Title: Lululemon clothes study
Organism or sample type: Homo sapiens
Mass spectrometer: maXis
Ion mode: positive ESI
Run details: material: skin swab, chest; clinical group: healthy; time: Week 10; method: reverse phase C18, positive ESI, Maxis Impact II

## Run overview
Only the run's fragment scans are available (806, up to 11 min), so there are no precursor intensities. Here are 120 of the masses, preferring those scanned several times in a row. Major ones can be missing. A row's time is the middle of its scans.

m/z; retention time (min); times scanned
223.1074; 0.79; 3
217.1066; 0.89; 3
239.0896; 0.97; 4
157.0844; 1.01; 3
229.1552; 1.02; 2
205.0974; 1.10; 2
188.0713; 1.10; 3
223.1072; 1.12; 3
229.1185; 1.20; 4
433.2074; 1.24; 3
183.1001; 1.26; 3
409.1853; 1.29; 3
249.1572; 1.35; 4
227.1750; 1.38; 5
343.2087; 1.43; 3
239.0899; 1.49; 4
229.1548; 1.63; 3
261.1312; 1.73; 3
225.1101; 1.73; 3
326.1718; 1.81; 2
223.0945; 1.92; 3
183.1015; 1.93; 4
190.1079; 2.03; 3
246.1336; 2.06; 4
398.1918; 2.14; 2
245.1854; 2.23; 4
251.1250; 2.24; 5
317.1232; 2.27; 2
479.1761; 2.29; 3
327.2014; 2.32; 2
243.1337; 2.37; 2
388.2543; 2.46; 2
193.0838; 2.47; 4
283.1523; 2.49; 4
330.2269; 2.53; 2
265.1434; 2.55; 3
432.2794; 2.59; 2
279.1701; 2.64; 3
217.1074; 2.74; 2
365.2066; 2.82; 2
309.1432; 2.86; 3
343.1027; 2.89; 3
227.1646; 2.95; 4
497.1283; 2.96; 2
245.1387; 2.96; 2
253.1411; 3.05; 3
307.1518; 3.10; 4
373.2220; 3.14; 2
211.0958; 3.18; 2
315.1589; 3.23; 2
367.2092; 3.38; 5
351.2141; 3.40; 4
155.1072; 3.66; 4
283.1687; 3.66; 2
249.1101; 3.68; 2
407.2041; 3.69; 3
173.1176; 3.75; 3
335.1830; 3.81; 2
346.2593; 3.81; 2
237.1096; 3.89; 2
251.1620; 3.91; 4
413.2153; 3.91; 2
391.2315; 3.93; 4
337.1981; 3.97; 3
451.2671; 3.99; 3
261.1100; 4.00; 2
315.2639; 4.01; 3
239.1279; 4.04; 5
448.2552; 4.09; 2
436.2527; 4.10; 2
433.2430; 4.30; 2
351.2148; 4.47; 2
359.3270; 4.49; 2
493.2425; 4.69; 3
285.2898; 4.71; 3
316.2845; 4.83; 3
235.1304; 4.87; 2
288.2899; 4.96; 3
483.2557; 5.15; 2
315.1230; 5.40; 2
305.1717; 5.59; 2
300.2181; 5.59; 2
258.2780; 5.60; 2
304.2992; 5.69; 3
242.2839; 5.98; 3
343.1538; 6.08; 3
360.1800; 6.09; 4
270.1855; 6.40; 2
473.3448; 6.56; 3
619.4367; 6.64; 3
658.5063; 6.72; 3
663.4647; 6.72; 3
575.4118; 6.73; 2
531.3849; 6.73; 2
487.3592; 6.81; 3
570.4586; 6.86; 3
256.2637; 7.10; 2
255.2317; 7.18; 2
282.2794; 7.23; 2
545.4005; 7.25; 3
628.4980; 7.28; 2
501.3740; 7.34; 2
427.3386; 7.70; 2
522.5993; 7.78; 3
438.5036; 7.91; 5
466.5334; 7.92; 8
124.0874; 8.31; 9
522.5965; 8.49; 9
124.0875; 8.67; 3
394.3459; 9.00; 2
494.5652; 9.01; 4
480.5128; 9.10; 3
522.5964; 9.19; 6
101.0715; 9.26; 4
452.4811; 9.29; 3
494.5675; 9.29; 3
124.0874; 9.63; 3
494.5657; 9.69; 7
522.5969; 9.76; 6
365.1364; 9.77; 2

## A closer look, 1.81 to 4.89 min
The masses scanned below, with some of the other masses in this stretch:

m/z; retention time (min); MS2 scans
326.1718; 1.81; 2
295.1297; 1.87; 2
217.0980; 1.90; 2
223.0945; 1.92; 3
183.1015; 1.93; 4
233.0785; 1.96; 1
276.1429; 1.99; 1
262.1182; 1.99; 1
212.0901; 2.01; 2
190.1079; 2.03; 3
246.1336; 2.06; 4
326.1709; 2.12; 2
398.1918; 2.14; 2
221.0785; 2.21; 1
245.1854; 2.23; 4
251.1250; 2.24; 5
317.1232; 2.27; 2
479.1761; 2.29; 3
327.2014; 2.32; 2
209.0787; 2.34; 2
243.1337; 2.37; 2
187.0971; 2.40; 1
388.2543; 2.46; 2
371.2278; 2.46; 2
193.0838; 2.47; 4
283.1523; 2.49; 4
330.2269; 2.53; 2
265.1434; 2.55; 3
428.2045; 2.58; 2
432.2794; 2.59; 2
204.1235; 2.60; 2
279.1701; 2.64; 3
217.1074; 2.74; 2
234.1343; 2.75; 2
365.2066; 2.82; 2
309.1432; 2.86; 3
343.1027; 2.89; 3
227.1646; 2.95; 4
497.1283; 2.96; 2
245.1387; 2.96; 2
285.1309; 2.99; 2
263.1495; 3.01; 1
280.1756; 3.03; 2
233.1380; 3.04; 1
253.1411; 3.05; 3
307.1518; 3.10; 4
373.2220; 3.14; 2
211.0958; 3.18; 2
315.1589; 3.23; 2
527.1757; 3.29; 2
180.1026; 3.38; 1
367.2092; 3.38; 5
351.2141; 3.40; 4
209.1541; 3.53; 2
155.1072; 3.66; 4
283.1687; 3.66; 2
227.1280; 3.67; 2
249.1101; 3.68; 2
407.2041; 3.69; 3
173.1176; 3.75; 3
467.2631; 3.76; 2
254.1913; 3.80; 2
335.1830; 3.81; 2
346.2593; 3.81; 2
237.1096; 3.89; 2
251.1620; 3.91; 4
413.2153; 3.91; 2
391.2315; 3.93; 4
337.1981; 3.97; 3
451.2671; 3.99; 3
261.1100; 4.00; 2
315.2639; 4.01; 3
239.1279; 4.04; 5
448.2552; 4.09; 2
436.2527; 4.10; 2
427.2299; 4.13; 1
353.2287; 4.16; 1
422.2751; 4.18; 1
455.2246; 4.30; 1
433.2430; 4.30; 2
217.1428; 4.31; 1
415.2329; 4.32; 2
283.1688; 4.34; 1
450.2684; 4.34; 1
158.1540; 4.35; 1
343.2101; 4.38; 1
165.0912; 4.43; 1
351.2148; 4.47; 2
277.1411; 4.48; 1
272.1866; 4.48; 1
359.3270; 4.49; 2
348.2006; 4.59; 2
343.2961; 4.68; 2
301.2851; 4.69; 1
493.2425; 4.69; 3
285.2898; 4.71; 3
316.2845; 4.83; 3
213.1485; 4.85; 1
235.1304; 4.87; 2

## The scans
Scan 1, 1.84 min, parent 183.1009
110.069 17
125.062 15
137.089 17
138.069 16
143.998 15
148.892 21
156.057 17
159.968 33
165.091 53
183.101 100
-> Composition C10H15O3+; not identified further. This scan alone may not settle the call. Much of the strong signal is not assigned to this ion.

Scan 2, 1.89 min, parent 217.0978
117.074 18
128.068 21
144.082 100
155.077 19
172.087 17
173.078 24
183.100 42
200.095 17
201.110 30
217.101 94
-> No formula scored well. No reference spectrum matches.

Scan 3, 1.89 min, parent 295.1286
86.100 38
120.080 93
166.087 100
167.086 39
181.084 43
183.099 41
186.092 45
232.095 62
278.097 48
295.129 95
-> [M+H]+ of C14H18N2O5; best candidate, uncertain: Glutamylphenylalanine, NC(CCC(=O)NC(Cc1ccccc1)C(=O)O)C(=O)O. Estimated probability 0.61. Likely class: Carboxylic acids and derivatives.
Chance of each structure for C14H18N2O5 [M+H]+: Glutamylphenylalanine, NC(CCC(=O)NC(Cc1ccccc1)C(=O)O)C(=O)O, p=61%; none of these, p=39%
Assigned peaks: 120.080: C8H10N+; 166.087: C9H12NO2+; 167.086: C13H11+; 186.092: C12H12NO+; 232.095: C13H14NO3+ loss of CH5NO2; 295.129: precursor

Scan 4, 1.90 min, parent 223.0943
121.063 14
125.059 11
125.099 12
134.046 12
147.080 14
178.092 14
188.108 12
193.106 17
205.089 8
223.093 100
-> Best ion formula, uncertain: C10H16NaO4+. This scan alone may not settle the call.

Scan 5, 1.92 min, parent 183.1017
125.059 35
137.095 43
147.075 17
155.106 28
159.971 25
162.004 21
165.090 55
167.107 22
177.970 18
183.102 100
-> Ion C10H15O3+, likely [M+H]+ of C10H14O3; structure open. Estimated probability 0.89.
Chance of each structure for C10H14O3 [M+H]+: 3-butyl-4-ethylfuran-2,5-dione, CCCCC1=C(CC)C(=O)OC1=O, p=5%; UNII-14V1A0283O, CC(=O)CCC1=CC(=O)OC1(C)C, p=5%; 3-[(E)-hex-2-enyl]oxolane-2,5-dione, CCCC=CCC1CC(=O)OC1=O, p=4%; none of these, p=86%
Assigned peaks: 125.059: C7H9O2+ loss of C3H6O; 137.095: C9H13O+ loss of CH2O2; 155.106: C9H15O2+ loss of CO; 165.090: C10H13O2+ loss of H2O; 183.102: precursor

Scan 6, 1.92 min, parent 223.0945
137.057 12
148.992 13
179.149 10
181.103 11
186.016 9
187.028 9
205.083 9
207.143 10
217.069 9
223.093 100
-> Best ion formula, uncertain: C10H16NaO4+. This scan alone may not settle the call.

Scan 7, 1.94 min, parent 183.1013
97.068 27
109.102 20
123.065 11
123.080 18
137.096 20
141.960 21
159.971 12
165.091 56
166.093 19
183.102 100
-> Ion C10H15O3+, likely [M+H]+ of C10H14O3; structure open.

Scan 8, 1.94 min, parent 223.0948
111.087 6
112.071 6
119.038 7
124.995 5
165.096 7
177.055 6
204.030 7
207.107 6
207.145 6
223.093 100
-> Best ion formula, uncertain: C10H16NaO4+. This scan alone may not settle the call.

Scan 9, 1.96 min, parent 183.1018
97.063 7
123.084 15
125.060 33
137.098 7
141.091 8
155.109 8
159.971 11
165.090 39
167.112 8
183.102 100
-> Composition C10H15O3+; not identified further. This scan alone may not settle the call.

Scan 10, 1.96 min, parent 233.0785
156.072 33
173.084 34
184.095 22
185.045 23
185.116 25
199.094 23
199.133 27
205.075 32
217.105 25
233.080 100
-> Best ion formula, uncertain: C11H14NaO4+. This ion alone may not settle the call. Much of the strong signal is not assigned to this ion.

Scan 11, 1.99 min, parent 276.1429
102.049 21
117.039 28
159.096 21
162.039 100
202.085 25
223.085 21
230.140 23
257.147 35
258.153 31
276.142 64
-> Losses from the precursor: CH2O2 to 230.140. No formula scored well. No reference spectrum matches.

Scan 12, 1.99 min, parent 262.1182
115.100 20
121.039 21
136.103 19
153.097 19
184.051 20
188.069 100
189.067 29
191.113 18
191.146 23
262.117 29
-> Best ion formula, uncertain: C13H16N3O3+. This scan alone may not settle the call.

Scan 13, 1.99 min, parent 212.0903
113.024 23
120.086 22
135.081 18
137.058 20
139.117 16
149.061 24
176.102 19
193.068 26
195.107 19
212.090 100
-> Best ion formula, uncertain: C8H15NNaO4+. This ion alone may not settle the call.

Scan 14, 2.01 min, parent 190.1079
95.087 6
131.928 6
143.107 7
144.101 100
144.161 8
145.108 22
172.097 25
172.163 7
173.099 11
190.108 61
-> Composition C8H16NO4+; not identified further. Estimated probability 0.98. Likely class: Carboxylic acids and derivatives. This scan alone may not settle the call.
Assigned peaks: 95.087: C7H11+ loss of CH5NO4; 144.101: C7H14NO2+ loss of CH2O2; 172.097: C8H14NO3+ loss of H2O; 190.108: precursor

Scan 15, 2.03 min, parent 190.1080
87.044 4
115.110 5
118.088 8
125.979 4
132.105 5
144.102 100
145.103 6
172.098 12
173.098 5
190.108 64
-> Composition C8H16NO4+; not identified further. Estimated probability 0.98. Likely class: Carboxylic acids and derivatives. This scan alone may not settle the call.
Assigned peaks: 87.044: C4H7O2+; 115.110: C7H15O+ loss of CHNO3; 118.088: C5H12NO2+ loss of C3H4O2; 144.102: C7H14NO2+ loss of CH2O2; 172.098: C8H14NO3+ loss of H2O; 190.108: precursor

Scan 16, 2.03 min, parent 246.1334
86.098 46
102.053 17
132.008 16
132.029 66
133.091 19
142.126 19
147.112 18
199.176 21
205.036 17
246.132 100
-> Best ion formula, uncertain: C11H20NO5+. This scan alone may not settle the call.

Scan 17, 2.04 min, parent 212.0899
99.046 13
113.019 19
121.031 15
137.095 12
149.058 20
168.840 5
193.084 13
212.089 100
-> Best ion formula, uncertain: C8H15NNaO4+. This ion alone may not settle the call.

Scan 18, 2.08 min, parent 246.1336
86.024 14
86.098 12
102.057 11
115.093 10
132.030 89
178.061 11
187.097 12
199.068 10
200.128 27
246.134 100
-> Ion C11H20NO5+, likely [M+H]+ of C11H19NO5; structure open. This scan alone may not settle the call. Estimated probability 0.72.
Assigned peaks: 86.024: C3H4NO2+; 86.098: C5H12N+; 102.057: C4H8NO2+; 132.030: C4H6NO4+; 187.097: C9H15O4+ loss of C2H5NO; 200.128: C10H18NO3+ loss of CH2O2; 246.134: precursor

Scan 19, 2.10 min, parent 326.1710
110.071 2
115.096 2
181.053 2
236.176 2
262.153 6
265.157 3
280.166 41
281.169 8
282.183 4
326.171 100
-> Ion C15H24N3O5+, likely [M+H]+ of C15H23N3O5; structure open. Estimated probability 0.77.
Chance of each structure for C15H23N3O5 [M+H]+: O=C(O)CCCCCCCC(=O)NC(Cc1cnc[nH]1)C(=O)O (in silico), p=20%; none of these, p=80%
Assigned peaks: 110.071: C5H8N3+; 236.176: C13H22N3O+ loss of C2H2O4; 262.153: C14H20N3O2+ loss of CH2O2 + H2O; 265.157: C14H21N2O3+ loss of CH3NO2; 280.166: C14H22N3O3+ loss of CH2O2; 282.183: C14H24N3O3+ loss of CO2; 326.171: precursor

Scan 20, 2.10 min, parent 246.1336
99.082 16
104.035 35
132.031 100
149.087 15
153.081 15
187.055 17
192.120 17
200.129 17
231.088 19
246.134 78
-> Best ion formula, uncertain: C11H20NO5+. This scan alone may not settle the call. Much of the strong signal is not assigned to this ion.

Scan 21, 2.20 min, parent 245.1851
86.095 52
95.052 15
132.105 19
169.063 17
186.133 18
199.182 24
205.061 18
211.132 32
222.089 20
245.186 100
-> Best ion formula, uncertain: C12H25N2O3+. Much of the strong signal is not assigned to this ion.

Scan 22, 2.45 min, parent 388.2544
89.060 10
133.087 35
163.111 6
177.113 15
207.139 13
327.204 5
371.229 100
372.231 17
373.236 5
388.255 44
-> Likely Octaethylene glycol, OCCOCCOCCOCCOCCOCCOCCOCCO (C16H34O9, [M+NH4]+). Estimated probability 0.85.
Chance of each structure for C16H34O9 [M+NH4]+: Octaethylene glycol, OCCOCCOCCOCCOCCOCCOCCOCCO, p=85%; none of these, p=15%
Assigned peaks: 89.060: C4H9O2+ from *CCOCCO; 133.087: C6H13O3+ from *CCOCCOCCO; 163.111: C11H15O+; 177.113: C8H17O4+ from *CCOCCOCCOCCO; 207.139: C13H19O2+; 327.204: C14H31O8+ from *OCCOCCOCCOCCOCCOCCOCCO; 371.229: C16H35O9+ loss of NH3; 388.255: precursor

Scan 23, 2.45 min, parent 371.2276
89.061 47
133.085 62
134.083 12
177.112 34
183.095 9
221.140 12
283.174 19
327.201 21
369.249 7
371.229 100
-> Elutes with scan 22, and together they fit one molecule, C16H34O9, as [M+NH4]+ there and [M+H]+ here. So this ion is probably C16H35O9+.
Assigned peaks: 89.061: C4H9O2+; 133.085: C6H13O3+; 177.112: C8H17O4+; 221.140: C10H21O5+; 283.174: C12H27O7+ loss of C4H8O2; 327.201: C14H31O8+ loss of C2H4O; 371.229: precursor

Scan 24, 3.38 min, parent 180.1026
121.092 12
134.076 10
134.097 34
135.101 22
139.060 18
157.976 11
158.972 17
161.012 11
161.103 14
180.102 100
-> Composition C10H14NO2+; not identified further. This scan alone may not settle the call.

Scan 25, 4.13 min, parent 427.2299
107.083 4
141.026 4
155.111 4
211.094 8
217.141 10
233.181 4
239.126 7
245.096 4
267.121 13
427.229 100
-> Best ion formula, uncertain: C20H36NaO8+.
Assigned peaks: 217.141: C11H21O4+; 267.121: C12H20NaO5+; 427.229: precursor

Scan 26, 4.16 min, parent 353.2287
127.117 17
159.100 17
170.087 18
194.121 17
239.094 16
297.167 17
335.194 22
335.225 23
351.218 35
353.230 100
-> Losses from the precursor: C4H8 to 297.167. No formula scored well. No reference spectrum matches.

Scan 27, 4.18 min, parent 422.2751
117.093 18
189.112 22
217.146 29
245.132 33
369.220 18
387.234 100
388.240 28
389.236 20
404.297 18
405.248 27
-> Best ion formula, uncertain: C21H38F2NO5+. This scan alone may not settle the call. Estimated probability 0.71.
Assigned peaks: 189.112: C9H17O4+; 245.132: C13H19F2O2+; 369.220: C21H31F2O3+ loss of 2 H2O + NH3; 387.234: C21H33F2O4+ loss of H2O + NH3; 405.248: C21H35F2O5+ loss of NH3

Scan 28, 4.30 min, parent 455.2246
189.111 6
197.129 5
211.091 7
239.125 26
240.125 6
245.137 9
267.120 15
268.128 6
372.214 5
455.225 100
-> Best ion formula, uncertain: C21H36NaO9+.
Assigned peaks: 189.111: C9H17O4+; 239.125: C11H20NaO4+; 455.225: precursor

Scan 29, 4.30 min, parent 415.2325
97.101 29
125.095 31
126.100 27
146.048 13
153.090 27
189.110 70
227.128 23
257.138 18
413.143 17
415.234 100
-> Composition C21H35O8+; not identified further. This scan alone may not settle the call. Estimated probability 0.92.
Assigned peaks: 97.101: C7H13+; 125.095: C8H13O+; 153.090: C9H13O2+; 189.110: C9H17O4+; 227.128: C12H19O4+; 257.138: C13H21O5+; 415.234: precursor

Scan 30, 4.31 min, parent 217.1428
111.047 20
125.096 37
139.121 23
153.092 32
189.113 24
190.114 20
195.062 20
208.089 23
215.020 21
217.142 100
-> Best ion formula, uncertain: C11H21O4+. May be an in-source fragment.

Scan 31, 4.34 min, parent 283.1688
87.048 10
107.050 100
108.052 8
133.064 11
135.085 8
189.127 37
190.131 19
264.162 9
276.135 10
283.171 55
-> Ion C19H23O2+, likely [M+H]+ of C19H22O2; structure open. Estimated probability 0.82.
Assigned peaks: 107.050: C7H7O+; 133.064: C9H9O+; 189.127: C13H17O+ loss of C6H6O; 283.171: precursor

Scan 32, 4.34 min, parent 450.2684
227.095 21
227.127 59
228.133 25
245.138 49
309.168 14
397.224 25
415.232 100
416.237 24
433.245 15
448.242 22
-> Composition C21H40NO9+; not identified further. This scan alone may not settle the call. Estimated probability 0.97.
Assigned peaks: 227.127: C12H19O4+; 245.138: C12H21O5+; 397.224: C21H33O7+ loss of 2 H2O + NH3; 415.232: C21H35O8+ loss of H2O + NH3; 433.245: C21H37O9+ loss of NH3

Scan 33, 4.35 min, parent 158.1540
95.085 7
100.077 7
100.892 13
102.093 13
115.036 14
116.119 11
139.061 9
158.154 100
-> Best ion formula, uncertain: C9H20NO+. This scan alone may not settle the call.

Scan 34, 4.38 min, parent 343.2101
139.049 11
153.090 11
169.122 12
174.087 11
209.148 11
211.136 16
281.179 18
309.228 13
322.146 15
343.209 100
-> Best ion formula, uncertain: C18H31O6+. This spectrum alone may not be enough to confirm it.

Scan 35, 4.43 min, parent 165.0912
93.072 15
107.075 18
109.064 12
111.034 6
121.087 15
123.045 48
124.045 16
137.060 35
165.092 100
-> Ion C10H13O2+, likely [M+H]+ of C10H12O2; structure open. Estimated probability 0.83.
Chance of each structure for C10H12O2 [M+H]+: 2-[(E)-but-2-en-2-yl]benzene-1,4-diol, CC=C(C)c1cc(O)ccc1O, p=11%; 3-butylcyclohexa-3,5-diene-1,2-dione, CCCCC1=CC=CC(=O)C1=O, p=4%; 2,3-dimethyl-2,3-dihydro-1-benzofuran-6-ol, CC1Oc2cc(O)ccc2C1C, p=3%; none of these, p=82%
Assigned peaks: 109.064: C7H9O+ loss of C3H4O; 123.045: C7H7O2+ loss of C3H6; 137.060: C8H9O2+ loss of C2H4; 165.092: precursor

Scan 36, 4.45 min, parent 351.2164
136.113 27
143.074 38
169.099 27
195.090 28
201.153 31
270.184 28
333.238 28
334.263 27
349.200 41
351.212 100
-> Best ion formula, uncertain: C20H31O5+. This scan alone may not settle the call. Much of the strong signal is not assigned to this ion.

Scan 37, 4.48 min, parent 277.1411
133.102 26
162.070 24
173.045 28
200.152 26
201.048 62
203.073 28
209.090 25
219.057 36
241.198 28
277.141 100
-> Best ion formula, uncertain: C14H22NaO4+. This ion alone may not settle the call. Much of the strong signal is not assigned to this ion.

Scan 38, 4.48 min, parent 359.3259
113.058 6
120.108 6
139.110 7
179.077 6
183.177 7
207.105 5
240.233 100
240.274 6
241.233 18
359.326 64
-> [M]+ of C20H43N2O3; a weak lead is CCCCCCCCCCCC(=O)NCCC[N+](C)(C)CC(O)CO or something close to it. Estimated probability 0.66. Likely class: Fatty Acyls. This scan alone may not settle the call.
Assigned peaks: 240.233: C15H30NO+; 359.326: precursor

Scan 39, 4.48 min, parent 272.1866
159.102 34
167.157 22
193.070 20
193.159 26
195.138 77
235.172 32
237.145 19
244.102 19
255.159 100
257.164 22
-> Composition C14H26NO4+; not identified further. This scan alone may not settle the call.

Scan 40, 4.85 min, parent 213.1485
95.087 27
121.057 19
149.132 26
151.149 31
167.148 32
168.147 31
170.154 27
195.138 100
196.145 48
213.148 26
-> Composition C12H21O3+; not identified further. Estimated probability 0.99.
Assigned peaks: 95.087: C7H11+; 149.132: C11H17+ loss of CH2O2 + H2O; 151.149: C11H19+ loss of CH2O3; 195.138: C12H19O2+ loss of H2O; 213.148: precursor

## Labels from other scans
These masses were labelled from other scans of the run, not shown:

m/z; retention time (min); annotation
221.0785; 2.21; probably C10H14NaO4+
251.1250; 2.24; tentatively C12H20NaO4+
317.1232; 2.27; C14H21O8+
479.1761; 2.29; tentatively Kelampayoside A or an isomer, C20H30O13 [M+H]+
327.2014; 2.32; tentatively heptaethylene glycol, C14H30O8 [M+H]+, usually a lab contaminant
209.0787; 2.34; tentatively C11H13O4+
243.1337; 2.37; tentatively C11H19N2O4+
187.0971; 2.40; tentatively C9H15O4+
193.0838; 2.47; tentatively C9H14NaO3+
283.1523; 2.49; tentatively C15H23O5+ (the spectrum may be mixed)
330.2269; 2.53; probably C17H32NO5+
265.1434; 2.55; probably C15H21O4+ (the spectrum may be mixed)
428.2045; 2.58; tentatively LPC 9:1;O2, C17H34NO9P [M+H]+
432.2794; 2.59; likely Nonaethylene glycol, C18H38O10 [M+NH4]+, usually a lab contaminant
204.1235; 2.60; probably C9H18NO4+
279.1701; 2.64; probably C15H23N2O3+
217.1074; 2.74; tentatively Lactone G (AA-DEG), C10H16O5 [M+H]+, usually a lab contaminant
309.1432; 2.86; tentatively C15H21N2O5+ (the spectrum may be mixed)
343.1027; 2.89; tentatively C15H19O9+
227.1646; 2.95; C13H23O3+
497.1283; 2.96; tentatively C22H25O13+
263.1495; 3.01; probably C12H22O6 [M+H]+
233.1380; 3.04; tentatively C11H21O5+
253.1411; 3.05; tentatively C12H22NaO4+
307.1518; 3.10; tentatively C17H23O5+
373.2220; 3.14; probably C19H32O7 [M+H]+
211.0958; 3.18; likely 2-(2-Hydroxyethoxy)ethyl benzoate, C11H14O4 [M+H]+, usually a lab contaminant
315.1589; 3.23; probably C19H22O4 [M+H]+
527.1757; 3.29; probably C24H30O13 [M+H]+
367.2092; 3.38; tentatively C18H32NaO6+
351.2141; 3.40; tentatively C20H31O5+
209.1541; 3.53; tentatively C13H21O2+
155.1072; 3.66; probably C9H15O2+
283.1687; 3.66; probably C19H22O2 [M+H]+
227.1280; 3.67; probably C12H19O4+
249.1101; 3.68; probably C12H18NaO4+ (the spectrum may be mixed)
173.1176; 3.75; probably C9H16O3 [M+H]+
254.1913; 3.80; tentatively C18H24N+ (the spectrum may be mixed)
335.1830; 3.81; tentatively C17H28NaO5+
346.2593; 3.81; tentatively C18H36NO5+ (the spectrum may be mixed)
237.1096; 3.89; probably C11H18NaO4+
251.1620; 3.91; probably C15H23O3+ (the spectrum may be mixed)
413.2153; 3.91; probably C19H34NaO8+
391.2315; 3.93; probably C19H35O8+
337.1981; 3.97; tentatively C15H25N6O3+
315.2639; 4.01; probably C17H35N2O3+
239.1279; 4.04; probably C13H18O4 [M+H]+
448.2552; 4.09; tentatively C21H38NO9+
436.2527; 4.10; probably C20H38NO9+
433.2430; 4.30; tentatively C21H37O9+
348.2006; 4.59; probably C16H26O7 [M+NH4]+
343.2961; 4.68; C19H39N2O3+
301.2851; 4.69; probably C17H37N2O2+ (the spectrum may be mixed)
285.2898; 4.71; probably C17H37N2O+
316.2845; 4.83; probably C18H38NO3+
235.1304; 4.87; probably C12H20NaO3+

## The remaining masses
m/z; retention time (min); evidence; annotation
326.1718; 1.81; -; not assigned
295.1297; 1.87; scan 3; tentatively Glutamylphenylalanine, C14H18N2O5 [M+H]+
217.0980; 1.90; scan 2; not assigned
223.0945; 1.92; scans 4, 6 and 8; tentatively C10H16NaO4+
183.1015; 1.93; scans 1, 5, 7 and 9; probably C10H14O3 [M+H]+
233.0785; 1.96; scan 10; tentatively C11H14NaO4+ (the spectrum may be mixed)
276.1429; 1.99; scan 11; not assigned
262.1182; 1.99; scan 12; tentatively C13H16N3O3+
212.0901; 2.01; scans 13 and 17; tentatively C8H15NNaO4+
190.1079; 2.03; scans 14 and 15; probably C8H16NO4+
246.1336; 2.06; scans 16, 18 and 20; probably C11H19NO5 [M+H]+
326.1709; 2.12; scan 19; probably C15H23N3O5 [M+H]+
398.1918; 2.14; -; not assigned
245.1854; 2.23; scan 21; tentatively C12H25N2O3+ (the spectrum may be mixed)
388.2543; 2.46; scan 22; likely Octaethylene glycol, C16H34O9 [M+NH4]+, usually a lab contaminant
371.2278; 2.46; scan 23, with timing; probably [M+H]+ of the molecule that gives 388.2543 (likely Octaethylene glycol), usually a lab contaminant
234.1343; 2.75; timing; probably [M+NH4]+ of the molecule that gives 217.1074 (tentatively Lactone G (AA-DEG)), usually a lab contaminant
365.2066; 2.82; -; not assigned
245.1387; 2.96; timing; probably [M+H-H2O]+ of the molecule that gives 263.1495 (C12H22O6)
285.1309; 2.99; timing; probably [M+Na]+ of the molecule that gives 263.1495 (C12H22O6)
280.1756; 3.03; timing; probably [M+NH4]+ of the molecule that gives 263.1495 (C12H22O6)
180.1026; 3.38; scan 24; probably C10H14NO2+
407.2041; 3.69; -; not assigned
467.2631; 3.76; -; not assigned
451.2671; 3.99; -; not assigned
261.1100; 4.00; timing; probably [M+Na]+ of the molecule that gives 239.1279 (C13H18O4)
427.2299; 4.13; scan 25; tentatively C20H36NaO8+
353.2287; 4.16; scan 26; not assigned
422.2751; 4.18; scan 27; tentatively C21H38F2NO5+
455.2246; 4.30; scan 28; tentatively C21H36NaO9+
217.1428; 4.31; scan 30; tentatively C11H21O4+
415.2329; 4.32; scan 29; probably C21H35O8+
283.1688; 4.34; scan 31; probably C19H22O2 [M+H]+
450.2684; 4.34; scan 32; probably C21H40NO9+
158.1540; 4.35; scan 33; tentatively C9H20NO+
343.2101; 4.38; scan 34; tentatively C18H31O6+
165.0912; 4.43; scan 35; probably C10H12O2 [M+H]+
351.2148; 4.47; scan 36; tentatively C20H31O5+ (the spectrum may be mixed)
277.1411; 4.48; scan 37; tentatively C14H22NaO4+ (the spectrum may be mixed)
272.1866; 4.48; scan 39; probably C14H26NO4+
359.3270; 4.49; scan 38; tentatively CCCCCCCCCCCC(=O)NCCC[N+](C)(C)CC(O)CO or an isomer, C20H43N2O3 [M]+, usually a lab contaminant
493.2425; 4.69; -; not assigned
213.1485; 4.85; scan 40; C12H21O3+

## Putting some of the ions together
- At 2.46 min, 2 masses probably come from one molecule, likely Octaethylene glycol (C16H34O9), usually a lab contaminant: 388.2543 [M+NH4]+ and 371.2278 [M+H]+.
- At 2.74 min, 2 masses probably come from one molecule, tentatively Lactone G (AA-DEG) (C10H16O5), usually a lab contaminant: 217.1074 [M+H]+ and 234.1343 [M+NH4]+.
- At 3.01 min, 4 masses probably come from one molecule, C12H22O6: 263.1495 [M+H]+, 285.1309 [M+Na]+, 280.1756 [M+NH4]+ and 245.1387 [M+H-H2O]+.
- At 4.04 min, 2 masses probably come from one molecule, C13H18O4: 239.1279 [M+H]+ and 261.1100 [M+Na]+.